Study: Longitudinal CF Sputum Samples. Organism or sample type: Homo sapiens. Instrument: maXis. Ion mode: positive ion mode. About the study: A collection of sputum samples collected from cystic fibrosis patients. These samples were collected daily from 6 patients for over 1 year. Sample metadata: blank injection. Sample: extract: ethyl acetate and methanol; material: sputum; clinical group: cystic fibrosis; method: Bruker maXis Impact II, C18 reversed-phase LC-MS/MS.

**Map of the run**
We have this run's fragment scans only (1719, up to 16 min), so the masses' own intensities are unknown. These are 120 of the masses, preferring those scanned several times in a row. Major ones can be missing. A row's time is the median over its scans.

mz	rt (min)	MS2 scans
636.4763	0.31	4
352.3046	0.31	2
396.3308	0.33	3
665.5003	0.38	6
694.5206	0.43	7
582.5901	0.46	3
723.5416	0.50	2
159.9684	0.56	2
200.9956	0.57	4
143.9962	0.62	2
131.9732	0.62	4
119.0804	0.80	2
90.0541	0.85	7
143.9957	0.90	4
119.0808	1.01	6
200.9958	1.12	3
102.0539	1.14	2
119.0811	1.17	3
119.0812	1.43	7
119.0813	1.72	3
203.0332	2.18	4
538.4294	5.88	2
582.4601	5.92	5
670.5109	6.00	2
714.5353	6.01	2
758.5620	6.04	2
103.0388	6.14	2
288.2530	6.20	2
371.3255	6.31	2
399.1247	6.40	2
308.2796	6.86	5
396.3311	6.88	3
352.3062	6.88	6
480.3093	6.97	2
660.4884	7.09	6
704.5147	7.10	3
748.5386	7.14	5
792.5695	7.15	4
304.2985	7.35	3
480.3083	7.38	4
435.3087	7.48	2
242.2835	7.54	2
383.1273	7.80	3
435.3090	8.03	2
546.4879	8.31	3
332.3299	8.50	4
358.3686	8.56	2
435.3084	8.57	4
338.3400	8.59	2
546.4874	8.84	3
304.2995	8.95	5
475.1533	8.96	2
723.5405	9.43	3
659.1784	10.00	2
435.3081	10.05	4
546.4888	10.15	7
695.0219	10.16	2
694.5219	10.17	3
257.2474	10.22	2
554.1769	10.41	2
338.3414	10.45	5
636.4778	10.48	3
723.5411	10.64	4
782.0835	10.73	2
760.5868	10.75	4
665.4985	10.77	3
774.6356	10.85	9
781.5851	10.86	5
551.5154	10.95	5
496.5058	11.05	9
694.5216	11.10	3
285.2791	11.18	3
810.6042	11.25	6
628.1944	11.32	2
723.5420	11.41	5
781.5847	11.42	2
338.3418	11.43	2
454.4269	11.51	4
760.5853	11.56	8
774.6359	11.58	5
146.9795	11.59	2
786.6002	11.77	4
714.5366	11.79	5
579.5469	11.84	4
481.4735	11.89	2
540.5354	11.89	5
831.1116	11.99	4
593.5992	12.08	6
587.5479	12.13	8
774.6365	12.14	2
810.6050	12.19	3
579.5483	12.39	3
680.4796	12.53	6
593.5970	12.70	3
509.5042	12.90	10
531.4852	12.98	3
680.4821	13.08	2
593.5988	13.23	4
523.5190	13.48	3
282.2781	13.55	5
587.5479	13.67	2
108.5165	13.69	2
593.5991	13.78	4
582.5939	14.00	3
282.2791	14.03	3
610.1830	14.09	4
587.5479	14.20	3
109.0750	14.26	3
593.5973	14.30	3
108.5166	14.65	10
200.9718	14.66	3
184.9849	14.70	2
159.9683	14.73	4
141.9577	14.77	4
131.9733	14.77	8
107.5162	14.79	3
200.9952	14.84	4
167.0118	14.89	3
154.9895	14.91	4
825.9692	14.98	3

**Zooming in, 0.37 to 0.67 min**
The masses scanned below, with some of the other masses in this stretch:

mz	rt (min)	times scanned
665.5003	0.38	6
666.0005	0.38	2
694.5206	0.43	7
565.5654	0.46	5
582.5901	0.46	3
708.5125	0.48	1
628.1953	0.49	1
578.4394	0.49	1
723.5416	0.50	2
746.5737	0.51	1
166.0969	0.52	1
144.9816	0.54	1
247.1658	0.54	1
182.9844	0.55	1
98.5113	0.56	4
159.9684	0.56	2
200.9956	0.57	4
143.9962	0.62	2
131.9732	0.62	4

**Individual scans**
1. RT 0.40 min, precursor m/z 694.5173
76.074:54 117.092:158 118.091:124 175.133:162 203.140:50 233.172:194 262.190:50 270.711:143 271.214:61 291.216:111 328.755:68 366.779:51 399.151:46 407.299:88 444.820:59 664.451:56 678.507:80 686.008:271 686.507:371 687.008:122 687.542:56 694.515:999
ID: Low-mass fragments fit 117.092 C6H13O2+, 76.074 C3H10NO+. No formula scored well. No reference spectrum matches.

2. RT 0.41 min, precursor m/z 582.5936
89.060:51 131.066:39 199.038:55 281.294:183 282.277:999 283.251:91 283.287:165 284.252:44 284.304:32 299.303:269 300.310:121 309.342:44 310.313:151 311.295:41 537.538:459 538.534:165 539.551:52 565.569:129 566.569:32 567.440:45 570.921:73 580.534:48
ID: [M+NH4]+ of C36H72N2O2; a weak lead is N-[2-(hexadecanoylamino)ethyl]octadecanamide, CCCCCCCCCCCCCCCCCC(=O)NCCNC(=O)CCCCCCCCCCCCCCC or something close to it.
Annotated peaks: 565.569 = C36H73N2O2+ | 539.551 = C34H71N2O2+ | 538.534 = C33H68N3O2+ | 537.538 = C34H69N2O2+ | 311.295 = C20H39O2+ | 299.303 = C18H39N2O+ | 282.277 = C18H36NO+ | 281.294 = C18H37N2+
Chance of each structure for C36H72N2O2 [M+NH4]+: N-[2-(hexadecanoylamino)ethyl]octadecanamide, CCCCCCCCCCCCCCCCCC(=O)NCCNC(=O)CCCCCCCCCCCCCCC: 0.39 | something else: 0.61

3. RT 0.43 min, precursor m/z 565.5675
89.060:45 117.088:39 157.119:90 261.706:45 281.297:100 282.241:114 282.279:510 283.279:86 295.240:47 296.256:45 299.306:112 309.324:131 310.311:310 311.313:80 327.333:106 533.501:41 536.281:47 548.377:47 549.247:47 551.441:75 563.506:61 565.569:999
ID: Ion formula probably C36H73N2O2+.
Annotated peaks: 565.569 = precursor | 310.311 = C20H40NO+ | 309.324 = C20H41N2+ | 299.306 = C18H39N2O+ | 296.256 = C18H34NO2+ | 282.279 = C18H36NO+ | 282.241 = C17H32NO2+ | 281.297 = C18H37N2+
Chance of each structure for C36H72N2O2 [M+H]+: N-[2-(hexadecanoylamino)ethyl]octadecanamide, CCCCCCCCCCCCCCCCCC(=O)NCCNC(=O)CCCCCCCCCCCCCCC: 0.37 | N-[4-(hexadecanoylamino)butyl]hexadecanamide, CCCCCCCCCCCCCCCC(=O)NCCCCNC(=O)CCCCCCCCCCCCCCC: 0.04 | something else: 0.59

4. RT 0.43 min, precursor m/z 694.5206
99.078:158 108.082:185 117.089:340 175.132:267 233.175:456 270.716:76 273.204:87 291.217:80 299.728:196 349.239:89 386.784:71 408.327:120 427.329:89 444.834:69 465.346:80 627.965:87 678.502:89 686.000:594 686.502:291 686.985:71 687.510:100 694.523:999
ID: No formula scored well. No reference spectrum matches.

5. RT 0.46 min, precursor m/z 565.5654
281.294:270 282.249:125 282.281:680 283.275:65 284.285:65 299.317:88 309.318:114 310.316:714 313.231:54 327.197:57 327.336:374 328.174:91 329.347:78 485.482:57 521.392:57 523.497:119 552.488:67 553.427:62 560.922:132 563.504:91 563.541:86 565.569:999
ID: Ion formula probably C36H73N2O2+. Another ion of the same compound would help confirm this.

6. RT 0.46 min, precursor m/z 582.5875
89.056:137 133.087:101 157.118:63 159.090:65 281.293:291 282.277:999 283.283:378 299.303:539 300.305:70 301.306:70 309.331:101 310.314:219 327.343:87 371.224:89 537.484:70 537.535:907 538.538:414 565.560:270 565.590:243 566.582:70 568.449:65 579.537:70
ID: [M+NH4]+ of C36H72N2O2; a weak lead is N-[2-(hexadecanoylamino)ethyl]octadecanamide, CCCCCCCCCCCCCCCCCC(=O)NCCNC(=O)CCCCCCCCCCCCCCC or something close to it. This scan alone may not settle the call.
Annotated peaks: 565.560 = C36H73N2O2+ | 537.535 = C34H69N2O2+ | 299.303 = C18H39N2O+ | 282.277 = C18H36NO+ | 281.293 = C18H37N2+

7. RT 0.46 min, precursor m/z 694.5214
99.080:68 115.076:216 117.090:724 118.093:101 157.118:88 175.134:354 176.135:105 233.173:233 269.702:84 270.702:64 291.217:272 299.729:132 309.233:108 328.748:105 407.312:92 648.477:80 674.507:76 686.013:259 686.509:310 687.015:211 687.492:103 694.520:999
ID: Precursor loses C2H6O to 648.477. Low-mass fragments fit 115.076 C6H11O2+. No formula scored well. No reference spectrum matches.

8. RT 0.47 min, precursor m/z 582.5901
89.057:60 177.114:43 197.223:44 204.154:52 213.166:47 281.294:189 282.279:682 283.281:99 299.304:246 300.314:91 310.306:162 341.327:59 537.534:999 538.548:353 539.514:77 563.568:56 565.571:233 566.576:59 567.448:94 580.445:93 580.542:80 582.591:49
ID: [M+NH4]+ of C36H72N2O2; a weak lead is N-[2-(hexadecanoylamino)ethyl]octadecanamide, CCCCCCCCCCCCCCCCCC(=O)NCCNC(=O)CCCCCCCCCCCCCCC or something close to it. This scan alone may not settle the call.
Annotated peaks: 582.591 = precursor | 537.534 = C34H69N2O2+ | 299.304 = C18H39N2O+ | 282.279 = C18H36NO+ | 281.294 = C18H37N2+

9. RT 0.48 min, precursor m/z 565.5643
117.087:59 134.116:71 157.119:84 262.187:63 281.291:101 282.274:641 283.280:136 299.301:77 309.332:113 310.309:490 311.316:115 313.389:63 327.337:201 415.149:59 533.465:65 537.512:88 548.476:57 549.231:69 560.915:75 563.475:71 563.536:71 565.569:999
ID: Ion formula probably C36H73N2O2+.

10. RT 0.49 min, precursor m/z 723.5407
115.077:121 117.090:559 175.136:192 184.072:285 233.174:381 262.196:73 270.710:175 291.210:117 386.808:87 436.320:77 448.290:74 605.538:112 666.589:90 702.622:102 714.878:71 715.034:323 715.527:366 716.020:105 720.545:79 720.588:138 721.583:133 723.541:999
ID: Ion formula probably C39H77N2NaO6P+. The call may need more than this one scan.

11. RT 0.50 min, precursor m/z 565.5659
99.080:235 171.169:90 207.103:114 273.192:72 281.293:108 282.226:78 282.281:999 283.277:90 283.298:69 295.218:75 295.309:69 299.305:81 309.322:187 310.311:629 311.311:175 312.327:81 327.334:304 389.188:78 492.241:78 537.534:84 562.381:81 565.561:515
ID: Ion formula probably C36H73N2O2+.

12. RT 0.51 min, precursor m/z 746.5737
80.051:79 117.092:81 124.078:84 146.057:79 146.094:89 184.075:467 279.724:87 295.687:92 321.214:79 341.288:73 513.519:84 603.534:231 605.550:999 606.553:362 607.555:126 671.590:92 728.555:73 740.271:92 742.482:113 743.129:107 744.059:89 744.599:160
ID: Ion formula probably C41H81NO8P+.
Annotated peaks: 728.555 = C41H79NO7P+ | 605.550 = C39H73O4+ | 603.534 = C39H71O4+ | 184.075 = C12H10NO+ | 80.051 = C5H6N+

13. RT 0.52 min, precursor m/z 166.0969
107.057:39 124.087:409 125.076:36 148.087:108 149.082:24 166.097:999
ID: Likely formula C8H11N3O ([M+H]+, ion C8H12N3O+). Class: Organonitrogen compounds.
Annotated peaks: 166.097 = precursor | 148.087 = C8H10N3+ | 124.087 = C6H10N3+
Chance of each structure for C8H11N3O [M+H]+: N-(4,6-dimethylpyrimidin-2-yl)acetamide, CC(=O)Nc1nc(C)cc(C)n1: 0.05 | N-(2,5-dimethylpyrimidin-4-yl)acetamide, CC(=O)Nc1nc(C)ncc1C (in silico): 0.05 | something else: 0.90

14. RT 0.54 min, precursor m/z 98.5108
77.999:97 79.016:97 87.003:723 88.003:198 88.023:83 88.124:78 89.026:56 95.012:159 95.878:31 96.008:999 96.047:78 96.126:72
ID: No formula scored well. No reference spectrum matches.

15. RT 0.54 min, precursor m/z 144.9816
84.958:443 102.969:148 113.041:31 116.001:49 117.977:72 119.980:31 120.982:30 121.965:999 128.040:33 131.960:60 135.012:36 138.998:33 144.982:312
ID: Ion formula probably C5H2N2NaS+. The call may need more than this one scan. Much of the strong signal is not assigned to this ion.

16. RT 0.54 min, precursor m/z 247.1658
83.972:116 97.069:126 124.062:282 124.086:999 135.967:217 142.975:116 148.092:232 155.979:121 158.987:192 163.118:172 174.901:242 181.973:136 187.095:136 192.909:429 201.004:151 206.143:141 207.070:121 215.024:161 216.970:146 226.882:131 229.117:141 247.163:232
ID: Ion formula probably C12H19N6+. The call may need more than this one scan. Much of the strong signal is not assigned to this ion.

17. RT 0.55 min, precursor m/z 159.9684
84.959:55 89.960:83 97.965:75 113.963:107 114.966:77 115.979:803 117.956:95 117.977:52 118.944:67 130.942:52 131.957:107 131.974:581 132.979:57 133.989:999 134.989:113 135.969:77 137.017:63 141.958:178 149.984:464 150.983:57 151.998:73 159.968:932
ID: Reads as inorganic or metal-containing ion.

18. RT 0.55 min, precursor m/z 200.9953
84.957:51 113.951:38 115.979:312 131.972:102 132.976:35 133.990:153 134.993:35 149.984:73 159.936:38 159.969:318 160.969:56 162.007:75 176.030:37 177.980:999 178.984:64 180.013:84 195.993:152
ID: Reads as inorganic or metal-containing ion.

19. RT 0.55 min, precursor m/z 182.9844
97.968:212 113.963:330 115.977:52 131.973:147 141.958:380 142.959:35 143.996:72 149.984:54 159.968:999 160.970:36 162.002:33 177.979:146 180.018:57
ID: Reads as inorganic or metal-containing ion.

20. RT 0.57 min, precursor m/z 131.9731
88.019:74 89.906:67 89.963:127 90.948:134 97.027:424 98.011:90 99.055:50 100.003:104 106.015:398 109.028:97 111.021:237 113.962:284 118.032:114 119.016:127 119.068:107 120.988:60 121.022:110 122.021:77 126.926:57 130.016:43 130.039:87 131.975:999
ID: Precursor loses H2O to 113.962, C2H2O to 89.963. No formula scored well. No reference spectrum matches.

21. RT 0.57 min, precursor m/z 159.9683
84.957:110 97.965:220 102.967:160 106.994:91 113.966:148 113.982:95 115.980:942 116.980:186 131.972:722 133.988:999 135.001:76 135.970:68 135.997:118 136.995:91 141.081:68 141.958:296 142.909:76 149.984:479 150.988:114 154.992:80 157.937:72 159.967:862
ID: Reads as inorganic or metal-containing ion.

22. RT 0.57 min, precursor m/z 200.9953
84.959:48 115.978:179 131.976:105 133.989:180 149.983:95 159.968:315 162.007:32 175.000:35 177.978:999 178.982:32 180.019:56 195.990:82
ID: Reads as inorganic or metal-containing ion.

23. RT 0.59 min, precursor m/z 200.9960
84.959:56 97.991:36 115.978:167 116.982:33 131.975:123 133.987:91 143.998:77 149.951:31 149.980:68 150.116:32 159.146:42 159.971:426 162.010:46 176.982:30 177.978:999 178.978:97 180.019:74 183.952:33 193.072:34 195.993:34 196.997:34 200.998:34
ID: Reads as inorganic or metal-containing ion.

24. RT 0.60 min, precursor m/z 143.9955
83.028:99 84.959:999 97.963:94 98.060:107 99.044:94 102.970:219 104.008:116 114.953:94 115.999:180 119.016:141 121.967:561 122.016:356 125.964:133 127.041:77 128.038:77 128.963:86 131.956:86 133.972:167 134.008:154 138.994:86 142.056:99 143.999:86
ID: Reads as inorganic or metal-containing ion.

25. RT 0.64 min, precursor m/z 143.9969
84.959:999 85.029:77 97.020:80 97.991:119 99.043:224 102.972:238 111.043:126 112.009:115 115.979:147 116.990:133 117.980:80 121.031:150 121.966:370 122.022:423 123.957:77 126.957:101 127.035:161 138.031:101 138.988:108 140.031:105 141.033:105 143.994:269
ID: Reads as inorganic or metal-containing ion. This scan alone may not settle the call.

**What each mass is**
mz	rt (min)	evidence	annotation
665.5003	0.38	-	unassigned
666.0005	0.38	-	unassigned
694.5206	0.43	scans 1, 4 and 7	unassigned
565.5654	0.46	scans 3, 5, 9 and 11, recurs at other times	tentatively C36H73N2O2+ (perhaps background, or a peak's tail)
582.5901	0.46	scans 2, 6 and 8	tentatively N-[2-(hexadecanoylamino)ethyl]octadecanamide or an isomer, C36H72N2O2 [M+NH4]+, usually a lab contaminant
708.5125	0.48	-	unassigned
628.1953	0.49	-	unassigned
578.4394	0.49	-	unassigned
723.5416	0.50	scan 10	tentatively C39H77N2NaO6P+
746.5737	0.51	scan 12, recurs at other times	tentatively C41H81NO8P+ (perhaps background, or a peak's tail)
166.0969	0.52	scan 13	probably C8H11N3O [M+H]+
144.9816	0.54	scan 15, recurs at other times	tentatively C5H2N2NaS+ (the spectrum may be mixed) (perhaps background, or a peak's tail)
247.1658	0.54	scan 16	tentatively C12H19N6+ (the spectrum may be mixed)
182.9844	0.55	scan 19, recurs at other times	probably an inorganic or metal-containing ion (perhaps background, or a peak's tail)
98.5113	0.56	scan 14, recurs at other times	unassigned (perhaps background, or a peak's tail)
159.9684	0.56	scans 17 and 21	probably an inorganic or metal-containing ion
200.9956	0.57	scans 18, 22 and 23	probably an inorganic or metal-containing ion
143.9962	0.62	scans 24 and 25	probably an inorganic or metal-containing ion
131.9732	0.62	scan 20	unassigned